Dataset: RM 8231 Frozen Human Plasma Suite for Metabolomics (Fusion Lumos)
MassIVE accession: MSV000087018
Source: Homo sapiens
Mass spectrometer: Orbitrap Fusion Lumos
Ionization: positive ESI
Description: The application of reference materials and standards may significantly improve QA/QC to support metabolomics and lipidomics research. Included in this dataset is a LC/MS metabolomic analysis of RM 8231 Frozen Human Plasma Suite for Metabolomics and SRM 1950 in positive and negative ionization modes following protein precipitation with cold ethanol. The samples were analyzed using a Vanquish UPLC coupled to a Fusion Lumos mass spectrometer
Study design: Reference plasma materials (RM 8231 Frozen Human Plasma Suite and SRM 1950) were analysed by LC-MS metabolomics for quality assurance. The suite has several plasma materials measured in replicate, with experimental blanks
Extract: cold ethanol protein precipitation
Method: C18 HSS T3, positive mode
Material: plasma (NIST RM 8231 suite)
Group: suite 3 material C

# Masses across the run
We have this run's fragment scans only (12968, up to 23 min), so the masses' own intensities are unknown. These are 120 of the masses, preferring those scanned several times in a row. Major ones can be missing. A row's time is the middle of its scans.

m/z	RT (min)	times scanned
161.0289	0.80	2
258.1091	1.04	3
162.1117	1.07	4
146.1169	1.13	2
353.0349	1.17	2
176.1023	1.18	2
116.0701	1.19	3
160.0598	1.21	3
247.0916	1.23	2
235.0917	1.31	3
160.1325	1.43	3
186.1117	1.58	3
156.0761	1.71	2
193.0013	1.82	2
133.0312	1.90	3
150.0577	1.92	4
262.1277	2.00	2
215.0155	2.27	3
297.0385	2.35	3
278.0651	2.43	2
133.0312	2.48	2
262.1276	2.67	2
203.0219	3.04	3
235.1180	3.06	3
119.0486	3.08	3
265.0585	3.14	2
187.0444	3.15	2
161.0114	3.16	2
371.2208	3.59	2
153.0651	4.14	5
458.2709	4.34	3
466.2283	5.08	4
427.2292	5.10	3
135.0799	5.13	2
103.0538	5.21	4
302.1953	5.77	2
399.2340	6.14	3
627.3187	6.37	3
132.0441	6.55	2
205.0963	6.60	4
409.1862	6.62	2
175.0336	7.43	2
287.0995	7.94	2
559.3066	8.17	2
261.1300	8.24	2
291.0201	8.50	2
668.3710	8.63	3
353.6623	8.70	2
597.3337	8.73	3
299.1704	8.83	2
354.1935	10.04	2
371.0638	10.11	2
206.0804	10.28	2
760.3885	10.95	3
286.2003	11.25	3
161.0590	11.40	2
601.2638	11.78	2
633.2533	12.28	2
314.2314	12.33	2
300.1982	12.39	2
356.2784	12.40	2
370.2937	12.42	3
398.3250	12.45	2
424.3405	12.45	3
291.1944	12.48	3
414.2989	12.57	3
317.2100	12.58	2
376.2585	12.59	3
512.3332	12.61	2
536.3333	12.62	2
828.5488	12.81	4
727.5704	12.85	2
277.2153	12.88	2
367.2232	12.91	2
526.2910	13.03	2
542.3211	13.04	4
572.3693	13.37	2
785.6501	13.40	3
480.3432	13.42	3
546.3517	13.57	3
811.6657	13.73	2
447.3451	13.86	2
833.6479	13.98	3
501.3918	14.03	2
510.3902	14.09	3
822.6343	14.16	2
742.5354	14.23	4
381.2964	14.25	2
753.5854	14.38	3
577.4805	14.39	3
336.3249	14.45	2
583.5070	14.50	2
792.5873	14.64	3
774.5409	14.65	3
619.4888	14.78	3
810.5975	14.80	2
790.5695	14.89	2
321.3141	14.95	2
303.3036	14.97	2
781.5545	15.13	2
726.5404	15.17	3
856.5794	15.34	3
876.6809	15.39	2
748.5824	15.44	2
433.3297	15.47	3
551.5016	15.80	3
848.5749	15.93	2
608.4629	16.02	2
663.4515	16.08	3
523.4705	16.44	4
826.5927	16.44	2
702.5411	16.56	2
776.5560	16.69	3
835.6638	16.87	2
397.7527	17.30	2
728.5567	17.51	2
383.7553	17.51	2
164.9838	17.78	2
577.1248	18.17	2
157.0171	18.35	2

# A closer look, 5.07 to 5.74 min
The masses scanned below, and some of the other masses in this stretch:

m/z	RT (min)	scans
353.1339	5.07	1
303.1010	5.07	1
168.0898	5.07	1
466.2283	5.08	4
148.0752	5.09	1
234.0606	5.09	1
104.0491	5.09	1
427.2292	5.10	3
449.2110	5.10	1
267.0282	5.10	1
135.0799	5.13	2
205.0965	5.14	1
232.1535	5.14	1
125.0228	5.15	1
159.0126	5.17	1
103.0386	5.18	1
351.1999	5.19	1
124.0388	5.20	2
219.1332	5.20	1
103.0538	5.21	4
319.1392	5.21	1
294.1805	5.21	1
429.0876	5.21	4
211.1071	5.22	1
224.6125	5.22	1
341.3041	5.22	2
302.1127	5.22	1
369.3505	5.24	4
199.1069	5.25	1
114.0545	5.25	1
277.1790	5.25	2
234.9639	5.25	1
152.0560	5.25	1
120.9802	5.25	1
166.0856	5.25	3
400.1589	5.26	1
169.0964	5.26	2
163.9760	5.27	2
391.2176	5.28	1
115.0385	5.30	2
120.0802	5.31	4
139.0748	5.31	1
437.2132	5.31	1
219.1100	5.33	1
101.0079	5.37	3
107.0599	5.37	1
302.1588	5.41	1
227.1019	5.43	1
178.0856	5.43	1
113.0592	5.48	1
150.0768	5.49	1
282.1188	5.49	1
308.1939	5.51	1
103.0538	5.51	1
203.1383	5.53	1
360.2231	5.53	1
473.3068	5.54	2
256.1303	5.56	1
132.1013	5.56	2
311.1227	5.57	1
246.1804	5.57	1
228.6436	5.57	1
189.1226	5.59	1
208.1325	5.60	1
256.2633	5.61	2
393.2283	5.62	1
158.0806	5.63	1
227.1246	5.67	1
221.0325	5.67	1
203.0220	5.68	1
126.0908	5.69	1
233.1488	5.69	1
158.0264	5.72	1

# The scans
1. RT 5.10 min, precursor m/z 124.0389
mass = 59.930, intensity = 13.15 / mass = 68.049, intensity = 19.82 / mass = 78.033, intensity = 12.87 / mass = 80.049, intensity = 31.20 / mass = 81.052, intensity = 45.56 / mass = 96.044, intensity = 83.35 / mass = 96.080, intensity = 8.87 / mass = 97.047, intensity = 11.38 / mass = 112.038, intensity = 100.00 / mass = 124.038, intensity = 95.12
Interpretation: Ion C6H6NO2+, likely [M+H]+ of C6H5NO2; structure open. Estimated probability 0.80.
Annotated peaks: 68.049 C4H6N+ (loss of C2O2); 78.033 C5H4N+ (loss of CH2O2); 80.049 C5H6N+ (loss of CO2); 96.044 C5H6NO+ (loss of CO); 124.038 precursor

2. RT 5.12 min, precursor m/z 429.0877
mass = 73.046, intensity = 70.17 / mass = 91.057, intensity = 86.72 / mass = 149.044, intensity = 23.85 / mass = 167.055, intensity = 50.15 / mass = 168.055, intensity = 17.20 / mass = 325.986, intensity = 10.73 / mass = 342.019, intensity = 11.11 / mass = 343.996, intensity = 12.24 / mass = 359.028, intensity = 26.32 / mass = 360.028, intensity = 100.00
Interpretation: Reads as siloxane background ion. This scan alone may not settle the call. Estimated probability 0.93.

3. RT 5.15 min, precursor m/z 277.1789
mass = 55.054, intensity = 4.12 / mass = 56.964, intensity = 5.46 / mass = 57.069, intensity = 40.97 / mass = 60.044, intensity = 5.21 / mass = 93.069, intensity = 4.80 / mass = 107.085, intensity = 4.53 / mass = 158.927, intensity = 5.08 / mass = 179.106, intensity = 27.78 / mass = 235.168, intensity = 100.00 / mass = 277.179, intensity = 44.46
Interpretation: Ion C17H25O3+, likely [M+H]+ of C17H24O3; structure open. Estimated probability 0.78.
Annotated peaks: 55.054 C4H7+; 57.069 C4H9+; 93.069 C7H9+; 107.085 C8H11+; 179.106 C11H15O2+ (loss of C6H10O); 235.168 C15H23O2+ (loss of C2H2O); 277.179 precursor
Candidates for C17H24O3 [M+H]+, with the chance of each: (2,6-ditert-butyl-4-formylphenyl) acetate, CC(=O)Oc1c(C(C)(C)C)cc(C=O)cc1C(C)(C)C, p=0.28; (2,4-ditert-butyl-6-formylphenyl) acetate, CC(=O)Oc1c(C=O)cc(C(C)(C)C)cc1C(C)(C)C, p=0.05; (3,6-ditert-butyl-2-formylphenyl) acetate, CC(=O)Oc1c(C(C)(C)C)ccc(C(C)(C)C)c1C=O, p=0.03; CC(=O)OC=C1C=C(C(C)(C)C)C(=O)C(C(C)(C)C)=C1, p=0.03; other, p=0.61

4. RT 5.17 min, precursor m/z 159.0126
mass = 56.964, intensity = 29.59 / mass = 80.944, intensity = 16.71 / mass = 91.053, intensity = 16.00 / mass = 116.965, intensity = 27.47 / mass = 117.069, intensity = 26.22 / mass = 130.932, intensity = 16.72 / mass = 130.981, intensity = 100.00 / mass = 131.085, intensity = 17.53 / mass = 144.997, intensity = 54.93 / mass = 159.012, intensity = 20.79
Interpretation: Precursor loses C2H4 to 130.981, C3H6 to 116.965.

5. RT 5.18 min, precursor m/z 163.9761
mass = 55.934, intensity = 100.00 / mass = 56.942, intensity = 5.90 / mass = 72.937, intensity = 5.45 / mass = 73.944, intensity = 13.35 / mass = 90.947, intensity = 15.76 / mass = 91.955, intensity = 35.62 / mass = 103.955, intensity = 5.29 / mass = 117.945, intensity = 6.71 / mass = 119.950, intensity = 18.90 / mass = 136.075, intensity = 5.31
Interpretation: Reads as inorganic or metal-containing ion. Estimated probability 0.80.

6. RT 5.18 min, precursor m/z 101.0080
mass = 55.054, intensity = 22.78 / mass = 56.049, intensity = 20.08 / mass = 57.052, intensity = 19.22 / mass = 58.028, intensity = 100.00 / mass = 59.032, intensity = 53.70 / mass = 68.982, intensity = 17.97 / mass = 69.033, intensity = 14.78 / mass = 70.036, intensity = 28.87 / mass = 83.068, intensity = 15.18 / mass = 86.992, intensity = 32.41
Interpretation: Reads as magnesium adduct ion (MgC2H5O3+). This scan alone may not settle the call. Estimated probability 0.95.

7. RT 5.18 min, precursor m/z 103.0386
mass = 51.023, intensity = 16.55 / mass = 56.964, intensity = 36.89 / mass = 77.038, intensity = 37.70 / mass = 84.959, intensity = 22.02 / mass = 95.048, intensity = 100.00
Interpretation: Ion formula probably C4H7O3+. The call may need more than this one scan. Some main peaks are unassigned, so the spectrum may be mixed.

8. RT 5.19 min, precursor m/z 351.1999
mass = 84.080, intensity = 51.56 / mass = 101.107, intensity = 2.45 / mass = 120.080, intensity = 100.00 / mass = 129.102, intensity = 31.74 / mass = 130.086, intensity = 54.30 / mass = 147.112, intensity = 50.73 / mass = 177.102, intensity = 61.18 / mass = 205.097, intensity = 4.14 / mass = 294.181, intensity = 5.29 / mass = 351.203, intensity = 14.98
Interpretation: Tentatively glycylphenylalanyllysine, NCCCCC(NC(=O)C(Cc1ccccc1)NC(=O)CN)C(=O)O or a related isomer (C17H26N4O4, [M+H]+). Estimated probability 0.52.
Annotated peaks: 84.080 C5H10N+; 120.080 C8H10N+; 129.102 C6H13N2O+; 130.086 C6H12NO2+; 147.112 C6H15N2O2+; 177.102 C10H13N2O+; 351.203 precursor
Candidates for C17H26N4O4 [M+H]+, with the chance of each: glycylphenylalanyllysine, NCCCCC(NC(=O)C(Cc1ccccc1)NC(=O)CN)C(=O)O, p=0.37; other, p=0.63

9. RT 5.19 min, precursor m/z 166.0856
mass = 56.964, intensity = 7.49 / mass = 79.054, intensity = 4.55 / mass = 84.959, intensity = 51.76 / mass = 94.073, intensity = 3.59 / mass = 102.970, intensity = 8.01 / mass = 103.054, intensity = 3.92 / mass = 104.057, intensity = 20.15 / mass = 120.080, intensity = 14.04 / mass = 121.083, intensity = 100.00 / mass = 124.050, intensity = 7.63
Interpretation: Ion formula probably C9H12NO2+. Some main peaks are unassigned, so the spectrum may be mixed.

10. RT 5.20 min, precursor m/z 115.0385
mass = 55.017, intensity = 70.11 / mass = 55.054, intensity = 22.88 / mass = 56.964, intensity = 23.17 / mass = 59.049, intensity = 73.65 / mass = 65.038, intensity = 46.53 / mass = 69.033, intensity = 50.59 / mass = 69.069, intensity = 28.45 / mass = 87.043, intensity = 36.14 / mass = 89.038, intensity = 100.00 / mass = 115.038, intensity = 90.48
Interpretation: Precursor loses CO to 87.043, CH2O2 to 69.033, C2H4O2 to 55.017. Small ions: 87.043 C4H7O2+, 69.033 C4H5O+, 65.038 C5H5+, 59.049 C3H7O+, 55.054 C4H7+, 55.017 C3H3O+.

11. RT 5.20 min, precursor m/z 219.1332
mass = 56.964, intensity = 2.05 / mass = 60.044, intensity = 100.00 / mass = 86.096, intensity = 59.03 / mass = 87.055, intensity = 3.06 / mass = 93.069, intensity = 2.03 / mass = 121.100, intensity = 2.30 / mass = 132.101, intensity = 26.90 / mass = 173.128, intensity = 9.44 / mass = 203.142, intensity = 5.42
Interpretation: Serylleucine, C9H18N2O4, [M+H]+, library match (level 2). SMILES CC(C)CC(NC(=O)C(N)CO)C(=O)O A positional isomer or stereoisomer could give the same spectrum.
Annotated peaks: 60.044 C2H6NO+; 86.096 C5H12N+; 87.055 C3H7N2O+; 132.101 C6H14NO2+ (loss of C3H5NO2); 173.128 C8H17N2O2+ (loss of CH2O2)

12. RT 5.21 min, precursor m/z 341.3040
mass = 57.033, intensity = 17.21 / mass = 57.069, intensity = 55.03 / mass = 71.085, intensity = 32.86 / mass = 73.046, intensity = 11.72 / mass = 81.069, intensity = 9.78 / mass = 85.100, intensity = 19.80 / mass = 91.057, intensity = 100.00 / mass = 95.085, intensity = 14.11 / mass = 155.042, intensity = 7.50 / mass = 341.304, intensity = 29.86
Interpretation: Composition C21H41O3+; not identified further. Estimated probability 1.00. Class: Glycerolipids.
Annotated peaks: 57.033 C3H5O+; 57.069 C4H9+; 71.085 C5H11+; 81.069 C6H9+; 85.100 C6H13+; 95.085 C7H11+; 341.304 precursor

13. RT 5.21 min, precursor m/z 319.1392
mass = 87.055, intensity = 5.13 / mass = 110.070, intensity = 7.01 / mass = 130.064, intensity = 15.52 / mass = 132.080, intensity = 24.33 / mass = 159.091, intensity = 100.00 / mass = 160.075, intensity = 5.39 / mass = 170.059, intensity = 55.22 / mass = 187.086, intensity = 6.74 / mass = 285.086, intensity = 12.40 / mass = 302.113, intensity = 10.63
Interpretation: Likely Trp-Asn, NC(=O)CC(NC(=O)C(N)Cc1c[nH]c2ccccc12)C(=O)O or a close isomer (C15H18N4O4, [M+H]+). Estimated probability 0.78. Class: Carboxylic acids and derivatives.
Annotated peaks: 87.055 C3H7N2O+; 110.070 C5H8N3+; 130.064 C9H8N+; 132.080 C9H10N+; 159.091 C10H11N2+; 160.075 C10H10NO+; 170.059 C11H8NO+; 187.086 C11H11N2O+

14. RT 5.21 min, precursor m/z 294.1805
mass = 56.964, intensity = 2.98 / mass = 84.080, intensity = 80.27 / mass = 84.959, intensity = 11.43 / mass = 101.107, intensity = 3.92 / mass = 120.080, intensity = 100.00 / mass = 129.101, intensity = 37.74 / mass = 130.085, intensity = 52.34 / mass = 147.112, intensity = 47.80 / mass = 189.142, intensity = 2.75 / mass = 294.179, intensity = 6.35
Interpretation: Composition C15H24N3O3+; not identified further. Estimated probability 1.00. Class: Carboxylic acids and derivatives.
Annotated peaks: 84.080 C5H10N+; 120.080 C8H10N+; 129.101 C6H13N2O+; 130.085 C6H12NO2+; 147.112 C6H15N2O2+; 294.179 precursor

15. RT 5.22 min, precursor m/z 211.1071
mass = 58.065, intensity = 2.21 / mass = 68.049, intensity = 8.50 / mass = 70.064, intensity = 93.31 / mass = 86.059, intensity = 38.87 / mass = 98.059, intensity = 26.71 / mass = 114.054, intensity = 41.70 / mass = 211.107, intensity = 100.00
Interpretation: Tentatively Cyclic-Pro-hyp, O=C1C2CC(O)CN2C(=O)C2CCCN12 or a related isomer (C10H14N2O3, [M+H]+). Estimated probability 0.60.
Annotated peaks: 68.049 C4H6N+; 70.064 C4H8N+; 86.059 C4H8NO+; 98.059 C5H8NO+; 114.054 C5H8NO2+ (loss of C5H7NO); 211.107 precursor

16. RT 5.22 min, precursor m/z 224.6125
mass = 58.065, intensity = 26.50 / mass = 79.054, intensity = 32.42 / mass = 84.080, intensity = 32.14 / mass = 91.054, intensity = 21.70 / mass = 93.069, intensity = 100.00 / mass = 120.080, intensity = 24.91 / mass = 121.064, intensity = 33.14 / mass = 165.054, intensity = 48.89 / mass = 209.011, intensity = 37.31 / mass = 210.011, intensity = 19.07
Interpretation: Not annotated.

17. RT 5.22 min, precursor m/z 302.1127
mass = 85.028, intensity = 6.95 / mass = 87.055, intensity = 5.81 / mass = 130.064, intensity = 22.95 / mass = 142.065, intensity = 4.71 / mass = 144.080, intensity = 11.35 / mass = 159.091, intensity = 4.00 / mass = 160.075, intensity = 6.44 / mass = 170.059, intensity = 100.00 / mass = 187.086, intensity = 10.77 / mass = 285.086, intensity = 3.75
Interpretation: Elutes with scan 13, and together they fit one molecule, C15H18N4O4, as [M+H]+ there and [M+H-NH3]+ here. That would make the ion C15H16N3O4+.
Annotated peaks: 85.028 C4H5O2+; 87.055 C3H7N2O+; 130.064 C9H8N+; 142.065 C10H8N+; 144.080 C10H10N+; 159.091 C10H11N2+; 160.075 C10H10NO+; 170.059 C11H8NO+; 187.086 C11H11N2O+

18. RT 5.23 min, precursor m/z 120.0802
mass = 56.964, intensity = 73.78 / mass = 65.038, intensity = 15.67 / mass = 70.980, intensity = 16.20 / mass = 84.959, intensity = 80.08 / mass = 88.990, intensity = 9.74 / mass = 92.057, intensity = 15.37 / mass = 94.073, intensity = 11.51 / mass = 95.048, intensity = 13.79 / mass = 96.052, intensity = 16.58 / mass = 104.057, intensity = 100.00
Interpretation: Ion formula probably C8H10N+. This scan alone may not settle the call. Some main peaks are unassigned, so the spectrum may be mixed.

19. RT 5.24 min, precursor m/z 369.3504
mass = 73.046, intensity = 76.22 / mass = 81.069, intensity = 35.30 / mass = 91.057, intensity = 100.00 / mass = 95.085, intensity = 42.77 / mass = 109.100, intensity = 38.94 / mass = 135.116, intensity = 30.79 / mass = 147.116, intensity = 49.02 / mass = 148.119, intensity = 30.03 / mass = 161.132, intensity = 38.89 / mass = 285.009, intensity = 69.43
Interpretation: Composition C27H45+; not identified further. Estimated probability 0.98. Class: Steroids and steroid derivatives. This scan alone may not settle the call.
Annotated peaks: 81.069 C6H9+; 95.085 C7H11+; 109.100 C8H13+; 135.116 C10H15+; 147.116 C11H15+; 161.132 C12H17+
Candidates, with the chance of each: Cholestan-3-One, CC(C)CCCC(C)C1CCC2C3CCC4CC(=O)CCC4(C)C3CCC12C as [M+H-H2O]+, p=0.16; 5-beta-cholestan-3-beta,6-beta-diol, CC(C)CCCC(C)C1CCC2C3CC(O)C4CC(O)CCC4(C)C3CCC12C as [M+H-2H2O]+, p=0.06; 5beta-cholestane-3alpha,7alpha-diol, CC(C)CCCC(C)C1CCC2C3C(O)CC4CC(O)CCC4(C)C3CCC12C as [M+H-2H2O]+, p=0.06; 5alpha-Hydroxycholesterol, CC(C)CCCC(C)C1CCC2C3CCC4(O)CC(O)CCC4(C)C3CCC12C as [M+H-2H2O]+, p=0.05; CC(C)CCCC(C)C1CCC2C3CCC4CC(O)CC(O)C4(C)C3CCC12C as [M+H-2H2O]+, p=0.05; other, p=0.62

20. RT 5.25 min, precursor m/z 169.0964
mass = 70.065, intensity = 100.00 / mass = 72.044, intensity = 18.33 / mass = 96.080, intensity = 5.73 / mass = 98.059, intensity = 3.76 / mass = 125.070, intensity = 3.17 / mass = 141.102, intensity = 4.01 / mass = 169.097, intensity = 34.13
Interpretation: Likely Cyclo(-Ala-Pro), CC1N=C(O)C2CCCN2C1=O (C8H12N2O2, [M+H]+). Estimated probability 0.70. Class: Carboxylic acids and derivatives.
Annotated peaks: 70.065 C4H8N+ pyrrolinium (proline/pyrrolidine immonium); 72.044 C3H6NO+ (loss of C5H7NO); 96.080 C6H10N+ (loss of C2H3NO2); 141.102 C7H13N2O+ (loss of CO); 169.097 precursor
Candidates for C8H12N2O2 [M+H]+, with the chance of each: Cyclo(-Ala-Pro), CC1N=C(O)C2CCCN2C1=O, p=0.70; other, p=0.30

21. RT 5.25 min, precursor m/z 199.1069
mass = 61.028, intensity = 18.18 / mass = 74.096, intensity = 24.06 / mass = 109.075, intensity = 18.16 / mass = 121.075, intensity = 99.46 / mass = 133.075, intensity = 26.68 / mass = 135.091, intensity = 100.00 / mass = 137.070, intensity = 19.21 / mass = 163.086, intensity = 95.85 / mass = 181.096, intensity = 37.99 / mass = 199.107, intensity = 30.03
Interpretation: Ion C9H15N2O3+, likely [M+H]+ of C9H14N2O3; structure open. Estimated probability 0.96. Class: Diazines.
Annotated peaks: 61.028 C2H5O2+; 74.096 C4H12N+; 109.075 C6H9N2+ (loss of C3H6O3); 121.075 C7H9N2+ (loss of C2H6O3); 133.075 C8H9N2+; 135.091 C8H11N2+ (loss of CH2O2 + H2O); 137.070 C7H9N2O+ (loss of C2H6O2); 163.086 C9H11N2O+ (loss of 2 H2O); 181.096 C9H13N2O2+ (loss of H2O); 199.107 precursor
Candidates for C9H14N2O3 [M+H]+, with the chance of each: 4-(6-methylpyrazin-2-yl)butane-1,2,3-triol, Cc1cncc(CC(O)C(O)CO)n1, p=0.16; 2-Methyl-3-(2',3',4'-trihydroxybutyl)pyrazine, Cc1nccnc1CC(O)C(O)CO, p=0.13; other, p=0.71

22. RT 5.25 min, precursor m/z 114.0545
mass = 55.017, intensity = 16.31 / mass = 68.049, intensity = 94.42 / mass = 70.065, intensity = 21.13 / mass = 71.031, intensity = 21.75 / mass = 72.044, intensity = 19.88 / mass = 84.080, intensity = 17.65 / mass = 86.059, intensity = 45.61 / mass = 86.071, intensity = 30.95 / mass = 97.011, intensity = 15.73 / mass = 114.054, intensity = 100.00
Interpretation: Composition C5H8NO2+; not identified further. Possibly formed in the source. Estimated probability 1.00.
Annotated peaks: 55.017 C3H3O+ (loss of C2H5NO); 68.049 C4H6N+ (loss of CH2O2); 70.065 C4H8N+ (loss of CO2); 72.044 C3H6NO+ (loss of C2H2O); 86.059 C4H8NO+ (loss of CO); 114.054 precursor

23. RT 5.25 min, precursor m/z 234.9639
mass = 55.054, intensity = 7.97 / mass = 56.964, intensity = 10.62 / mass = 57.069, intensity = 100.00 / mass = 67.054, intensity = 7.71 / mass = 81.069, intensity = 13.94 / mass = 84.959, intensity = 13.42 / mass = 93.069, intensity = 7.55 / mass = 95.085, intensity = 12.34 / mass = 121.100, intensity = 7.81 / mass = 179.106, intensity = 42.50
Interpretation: Unassigned.

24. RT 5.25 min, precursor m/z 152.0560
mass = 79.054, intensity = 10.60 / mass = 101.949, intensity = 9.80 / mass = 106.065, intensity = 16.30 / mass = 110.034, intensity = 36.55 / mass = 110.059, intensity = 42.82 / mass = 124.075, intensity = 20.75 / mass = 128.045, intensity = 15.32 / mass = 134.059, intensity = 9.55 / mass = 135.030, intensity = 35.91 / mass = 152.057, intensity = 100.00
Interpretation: Composition C5H6N5O+; not identified further.

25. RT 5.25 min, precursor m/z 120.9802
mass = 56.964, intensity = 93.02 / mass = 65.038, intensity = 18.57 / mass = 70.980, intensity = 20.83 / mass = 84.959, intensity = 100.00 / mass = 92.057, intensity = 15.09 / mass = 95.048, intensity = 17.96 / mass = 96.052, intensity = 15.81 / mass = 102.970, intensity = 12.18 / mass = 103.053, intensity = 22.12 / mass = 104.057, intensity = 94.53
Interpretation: Reads as calcium adduct ion (CaCH5O4+). Estimated probability 0.69.

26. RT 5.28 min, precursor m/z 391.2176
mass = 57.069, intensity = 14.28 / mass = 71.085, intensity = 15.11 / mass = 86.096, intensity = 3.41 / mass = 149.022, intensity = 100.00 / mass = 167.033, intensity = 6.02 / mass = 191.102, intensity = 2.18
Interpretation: Small ions: 71.085 C5H11+, 57.069 C4H9+. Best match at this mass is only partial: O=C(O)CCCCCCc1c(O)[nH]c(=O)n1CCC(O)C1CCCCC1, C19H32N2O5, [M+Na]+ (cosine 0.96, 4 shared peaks).

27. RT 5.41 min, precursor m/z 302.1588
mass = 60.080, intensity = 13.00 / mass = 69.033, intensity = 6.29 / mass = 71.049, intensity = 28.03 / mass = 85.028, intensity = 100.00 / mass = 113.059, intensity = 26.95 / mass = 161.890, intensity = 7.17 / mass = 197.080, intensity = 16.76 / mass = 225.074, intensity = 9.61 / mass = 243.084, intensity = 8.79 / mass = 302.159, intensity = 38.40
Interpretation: Level 3: CAR 7:2;O2 | C14H23NO6 | [M+H]+.
Annotated peaks: 60.080 C3H10N+; 69.033 C4H5O+; 71.049 C4H7O+; 85.028 C4H5O2+; 113.059 C6H9O2+; 197.080 C10H13O4+; 225.074 C11H13O5+; 243.084 C11H15O6+ (loss of C3H9N); 302.159 precursor

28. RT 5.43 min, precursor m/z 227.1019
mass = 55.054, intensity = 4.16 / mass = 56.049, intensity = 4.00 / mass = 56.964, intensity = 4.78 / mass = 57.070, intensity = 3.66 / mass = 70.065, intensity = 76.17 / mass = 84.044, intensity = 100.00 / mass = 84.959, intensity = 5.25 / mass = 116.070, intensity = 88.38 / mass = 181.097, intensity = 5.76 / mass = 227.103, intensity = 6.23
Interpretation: Putatively PyroGlu-Pro (C10H14N2O4, [M+H]+): O=C1CCC(C(=O)N2CCCC2C(=O)O)N1. (Organic acids and derivatives > Carboxylic acids and derivatives).
Annotated peaks: 56.049 C3H6N+; 70.065 C4H8N+ pyrrolinium (proline/pyrrolidine immonium); 84.044 C4H6NO+; 116.070 C5H10NO2+; 181.097 C9H13N2O2+ (loss of CH2O2); 227.103 precursor

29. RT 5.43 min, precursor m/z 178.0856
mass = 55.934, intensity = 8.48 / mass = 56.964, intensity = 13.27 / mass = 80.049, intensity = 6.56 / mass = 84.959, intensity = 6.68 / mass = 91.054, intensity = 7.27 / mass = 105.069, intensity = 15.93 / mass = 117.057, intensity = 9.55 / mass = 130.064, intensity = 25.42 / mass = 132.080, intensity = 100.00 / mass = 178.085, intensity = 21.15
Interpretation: Composition C10H12NO2+; not identified further. Estimated probability 1.00.
Annotated peaks: 80.049 C5H6N+ (loss of C5H6O2); 91.054 C7H7+ (loss of C3H5NO2); 105.069 C8H9+ (loss of C2H3NO2); 130.064 C9H8N+ (loss of CH4O2); 132.080 C9H10N+ (loss of CH2O2); 178.085 precursor

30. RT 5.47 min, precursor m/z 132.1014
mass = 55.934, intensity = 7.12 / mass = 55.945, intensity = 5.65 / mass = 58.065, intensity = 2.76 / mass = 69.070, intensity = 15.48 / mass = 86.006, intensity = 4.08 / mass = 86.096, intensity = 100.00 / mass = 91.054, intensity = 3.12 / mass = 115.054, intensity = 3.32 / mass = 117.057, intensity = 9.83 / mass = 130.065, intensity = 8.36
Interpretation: Ion C6H14NO2+, likely [M+H]+ of C6H13NO2; structure open. Estimated probability 1.00. Class: Carboxylic acids and derivatives.
Annotated peaks: 69.070 C5H9+ (loss of CH5NO2); 86.096 C5H12N+ (loss of CH2O2)
Candidates for C6H13NO2 [M+H]+, with the chance of each: Isoleucine, CCC(C)C(N)C(=O)O, p=0.27; Leucine, CC(C)CC(N)C(=O)O, p=0.05; other, p=0.68

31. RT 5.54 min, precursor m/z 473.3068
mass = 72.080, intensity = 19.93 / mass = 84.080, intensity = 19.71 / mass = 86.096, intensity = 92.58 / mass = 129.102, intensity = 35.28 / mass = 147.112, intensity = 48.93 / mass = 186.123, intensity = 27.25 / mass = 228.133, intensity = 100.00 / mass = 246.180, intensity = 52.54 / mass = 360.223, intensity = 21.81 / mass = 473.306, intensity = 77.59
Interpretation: Ion C21H41N6O6+, likely [M+H]+ of C21H40N6O6; structure open. Estimated probability 1.00.
Annotated peaks: 72.080 C4H10N+; 84.080 C5H10N+; 86.096 C5H12N+; 129.102 C6H13N2O+; 147.112 C6H15N2O2+; 186.123 C8H16N3O2+; 228.133 C10H18N3O3+; 246.180 C11H24N3O3+; 473.306 precursor
Candidates for C21H40N6O6 [M+H]+, with the chance of each: CCC(C)C(N)C(=O)NC(CC(N)=O)C(=O)NC(C(=O)NC(CCCCN)C(=O)O)C(C)C (in silico), p=0.17; other, p=0.83

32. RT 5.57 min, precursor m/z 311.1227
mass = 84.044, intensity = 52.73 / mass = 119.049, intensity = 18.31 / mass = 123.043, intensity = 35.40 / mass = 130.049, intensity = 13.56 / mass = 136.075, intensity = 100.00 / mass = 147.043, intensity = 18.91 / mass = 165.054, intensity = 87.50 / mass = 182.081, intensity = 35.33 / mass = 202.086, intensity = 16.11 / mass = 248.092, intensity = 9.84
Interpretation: Neutral formula C14H18N2O6 ([M+H]+); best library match Glutamyltyrosine, SMILES NC(CCC(=O)NC(Cc1ccc(O)cc1)C(=O)O)C(=O)O.
Annotated peaks: 84.044 C4H6NO+; 119.049 C8H7O+; 123.043 C7H7O2+; 130.049 C5H8NO3+; 136.075 C8H10NO+ tyrosine immonium; 147.043 C9H7O2+; 165.054 C9H9O3+; 182.081 C9H12NO3+; 202.086 C12H12NO2+

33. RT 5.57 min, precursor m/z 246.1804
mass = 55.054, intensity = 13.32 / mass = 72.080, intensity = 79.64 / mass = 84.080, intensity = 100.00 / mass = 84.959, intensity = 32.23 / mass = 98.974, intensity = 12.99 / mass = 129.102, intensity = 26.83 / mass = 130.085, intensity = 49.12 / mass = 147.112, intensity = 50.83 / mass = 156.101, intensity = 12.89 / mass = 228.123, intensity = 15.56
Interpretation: Composition C11H24N3O3+; not identified further. Estimated probability 1.00. Class: Carboxylic acids and derivatives. Possibly formed in the source.
Annotated peaks: 55.054 C4H7+; 72.080 C4H10N+; 84.080 C5H10N+; 129.102 C6H13N2O+; 130.085 C6H12NO2+; 147.112 C6H15N2O2+ (loss of C5H9NO); 156.101 C8H14NO2+ (loss of C3H10N2O)

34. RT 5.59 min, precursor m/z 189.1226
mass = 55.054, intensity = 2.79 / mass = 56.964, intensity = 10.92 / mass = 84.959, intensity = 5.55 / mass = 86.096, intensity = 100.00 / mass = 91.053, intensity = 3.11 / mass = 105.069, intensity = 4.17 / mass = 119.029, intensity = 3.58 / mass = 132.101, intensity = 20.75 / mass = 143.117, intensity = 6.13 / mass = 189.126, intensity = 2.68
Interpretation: Ion C8H17N2O3+, likely [M+H]+ of C8H16N2O3; structure open. Estimated probability 0.98. Class: Carboxylic acids and derivatives.
Annotated peaks: 86.096 C5H12N+; 132.101 C6H14NO2+ (loss of C2H3NO); 143.117 C7H15N2O+ (loss of CH2O2)

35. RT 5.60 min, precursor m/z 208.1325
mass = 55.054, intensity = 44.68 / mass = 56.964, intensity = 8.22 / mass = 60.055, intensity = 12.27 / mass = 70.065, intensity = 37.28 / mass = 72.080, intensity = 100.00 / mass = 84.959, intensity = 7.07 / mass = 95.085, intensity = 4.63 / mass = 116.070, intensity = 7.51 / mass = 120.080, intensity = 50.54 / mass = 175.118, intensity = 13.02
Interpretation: Composition C12H18NO2+; not identified further. Estimated probability 0.98.
Annotated peaks: 55.054 C4H7+; 70.065 C4H8N+; 72.080 C4H10N+; 95.085 C7H11+; 116.070 C5H10NO2+ (loss of C7H8); 120.080 C8H10N+ (loss of C4H8O2)

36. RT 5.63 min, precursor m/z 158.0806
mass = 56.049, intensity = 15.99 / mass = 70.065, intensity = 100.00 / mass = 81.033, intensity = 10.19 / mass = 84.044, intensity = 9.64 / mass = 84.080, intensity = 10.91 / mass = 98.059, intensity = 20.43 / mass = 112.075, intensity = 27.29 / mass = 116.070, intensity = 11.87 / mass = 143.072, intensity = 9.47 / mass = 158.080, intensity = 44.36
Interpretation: Ion C7H12NO3+, likely [M+H]+ of C7H11NO3; structure open. Estimated probability 0.70.
Annotated peaks: 56.049 C3H6N+; 70.065 C4H8N+ (loss of C3H4O3); 81.033 C5H5O+ (loss of C2H7NO2); 84.044 C4H6NO+ (loss of C3H6O2); 84.080 C5H10N+ (loss of C2H2O3); 98.059 C5H8NO+ (loss of C2H4O2); 112.075 C6H10NO+ (loss of CH2O2); 116.070 C5H10NO2+ (loss of C2H2O); 158.080 precursor

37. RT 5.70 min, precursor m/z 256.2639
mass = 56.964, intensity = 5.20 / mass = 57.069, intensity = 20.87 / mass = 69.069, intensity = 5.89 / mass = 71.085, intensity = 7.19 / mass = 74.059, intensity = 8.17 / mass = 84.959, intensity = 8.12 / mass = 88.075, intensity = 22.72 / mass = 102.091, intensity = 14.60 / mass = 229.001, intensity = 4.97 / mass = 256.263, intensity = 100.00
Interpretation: Likely Palmitamide, CCCCCCCCCCCCCCCC(N)=O or a close isomer (C16H33NO, [M+H]+). Estimated probability 0.76. Class: Fatty Acyls.
Annotated peaks: 57.069 C4H9+; 69.069 C5H9+; 71.085 C5H11+; 74.059 C3H8NO+; 88.075 C4H10NO+; 102.091 C5H12NO+; 256.263 precursor
Candidates for C16H33NO [M+H]+, with the chance of each: Palmitamide, CCCCCCCCCCCCCCCC(N)=O, p=0.44; other, p=0.56

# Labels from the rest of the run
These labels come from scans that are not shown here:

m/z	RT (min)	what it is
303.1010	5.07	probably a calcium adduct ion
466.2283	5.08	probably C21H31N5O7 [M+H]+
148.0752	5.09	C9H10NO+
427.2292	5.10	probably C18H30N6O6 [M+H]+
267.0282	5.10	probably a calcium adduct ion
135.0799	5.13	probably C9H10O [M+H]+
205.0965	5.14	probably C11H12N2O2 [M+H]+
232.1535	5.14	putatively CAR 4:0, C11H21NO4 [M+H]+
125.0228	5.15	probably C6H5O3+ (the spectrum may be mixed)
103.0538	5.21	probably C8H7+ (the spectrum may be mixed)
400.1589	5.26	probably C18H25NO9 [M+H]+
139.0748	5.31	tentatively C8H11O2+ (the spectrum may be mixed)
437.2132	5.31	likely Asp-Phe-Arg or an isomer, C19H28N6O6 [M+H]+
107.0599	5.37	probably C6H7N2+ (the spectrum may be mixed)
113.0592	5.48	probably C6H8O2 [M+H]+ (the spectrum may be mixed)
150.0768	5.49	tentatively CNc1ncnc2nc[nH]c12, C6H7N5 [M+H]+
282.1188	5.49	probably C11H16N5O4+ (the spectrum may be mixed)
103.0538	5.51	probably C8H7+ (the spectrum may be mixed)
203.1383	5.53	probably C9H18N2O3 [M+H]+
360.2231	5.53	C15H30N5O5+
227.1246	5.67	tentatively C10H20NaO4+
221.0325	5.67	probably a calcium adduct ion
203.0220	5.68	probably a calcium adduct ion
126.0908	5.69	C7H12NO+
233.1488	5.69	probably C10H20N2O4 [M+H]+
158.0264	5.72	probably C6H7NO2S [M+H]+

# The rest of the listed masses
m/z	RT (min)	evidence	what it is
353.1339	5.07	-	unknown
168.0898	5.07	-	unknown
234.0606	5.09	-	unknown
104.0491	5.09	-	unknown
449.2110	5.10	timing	probably [M+Na]+ of the molecule that gives 427.2292 (C18H30N6O6)
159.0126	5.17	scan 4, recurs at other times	unknown (perhaps background, or a peak's tail)
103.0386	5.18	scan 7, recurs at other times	tentatively C4H7O3+ (the spectrum may be mixed) (perhaps background, or a peak's tail)
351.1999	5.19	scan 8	tentatively glycylphenylalanyllysine or an isomer, C17H26N4O4 [M+H]+
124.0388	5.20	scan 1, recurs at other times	probably C6H5NO2 [M+H]+ (perhaps background, or a peak's tail)
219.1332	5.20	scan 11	putatively Serylleucine or an isomer, C9H18N2O4 [M+H]+
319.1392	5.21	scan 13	likely Trp-Asn or an isomer, C15H18N4O4 [M+H]+
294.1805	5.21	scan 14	C15H24N3O3+
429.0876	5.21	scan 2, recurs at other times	probably a siloxane background ion (perhaps background, or a peak's tail)
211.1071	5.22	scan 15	tentatively Cyclic-Pro-hyp or an isomer, C10H14N2O3 [M+H]+
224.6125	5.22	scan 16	unknown
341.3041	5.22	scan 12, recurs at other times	C21H41O3+ (perhaps background, or a peak's tail)
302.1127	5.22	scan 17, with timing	probably [M+H-NH3]+ of the molecule that gives 319.1392 (likely Trp-Asn or an isomer)
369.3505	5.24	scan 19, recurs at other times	probably C27H45+ (perhaps background, or a peak's tail)
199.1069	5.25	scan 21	probably C9H14N2O3 [M+H]+
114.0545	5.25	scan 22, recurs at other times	C5H8NO2+ (perhaps background, or a peak's tail)
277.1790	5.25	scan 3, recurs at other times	probably C17H24O3 [M+H]+ (perhaps background, or a peak's tail)
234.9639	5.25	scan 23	unknown
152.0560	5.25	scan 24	probably C5H6N5O+
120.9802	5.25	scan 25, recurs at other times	probably a calcium adduct ion (perhaps background, or a peak's tail)
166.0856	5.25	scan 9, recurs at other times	tentatively C9H12NO2+ (the spectrum may be mixed) (perhaps background, or a peak's tail)
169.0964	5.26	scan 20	likely Cyclo(-Ala-Pro), C8H12N2O2 [M+H]+
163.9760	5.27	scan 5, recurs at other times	probably an inorganic or metal-containing ion (perhaps background, or a peak's tail)
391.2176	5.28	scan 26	unknown
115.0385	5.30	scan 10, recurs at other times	unknown (perhaps background, or a peak's tail)
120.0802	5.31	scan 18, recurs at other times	tentatively C8H10N+ (the spectrum may be mixed) (perhaps background, or a peak's tail)
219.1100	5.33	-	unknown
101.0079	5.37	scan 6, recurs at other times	probably a magnesium adduct ion (perhaps background, or a peak's tail)
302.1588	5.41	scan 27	CAR 7:2;O2, C14H23NO6 [M+H]+
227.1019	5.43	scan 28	putatively PyroGlu-Pro, C10H14N2O4 [M+H]+
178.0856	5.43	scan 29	C10H12NO2+
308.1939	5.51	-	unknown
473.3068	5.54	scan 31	probably C21H40N6O6 [M+H]+
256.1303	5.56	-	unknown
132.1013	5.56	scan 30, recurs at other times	probably C6H13NO2 [M+H]+ (perhaps background, or a peak's tail)
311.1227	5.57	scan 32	putatively Glutamyltyrosine, C14H18N2O6 [M+H]+
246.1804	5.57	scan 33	C11H24N3O3+
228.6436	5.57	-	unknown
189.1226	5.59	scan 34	probably C8H16N2O3 [M+H]+
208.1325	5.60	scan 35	C12H18NO2+
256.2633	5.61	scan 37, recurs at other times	likely Palmitamide or an isomer, C16H33NO [M+H]+, usually a lab contaminant (perhaps background, or a peak's tail)
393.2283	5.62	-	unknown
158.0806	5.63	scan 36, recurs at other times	probably C7H11NO3 [M+H]+ (perhaps background, or a peak's tail)

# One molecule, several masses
- At 5.10 min, 2 masses probably come from one molecule, C18H30N6O6: 427.2292 [M+H]+ and 449.2110 [M+Na]+.
- At 5.21 min, 2 masses probably come from one molecule, likely Trp-Asn or an isomer (C15H18N4O4): 319.1392 [M+H]+ and 302.1127 [M+H-NH3]+.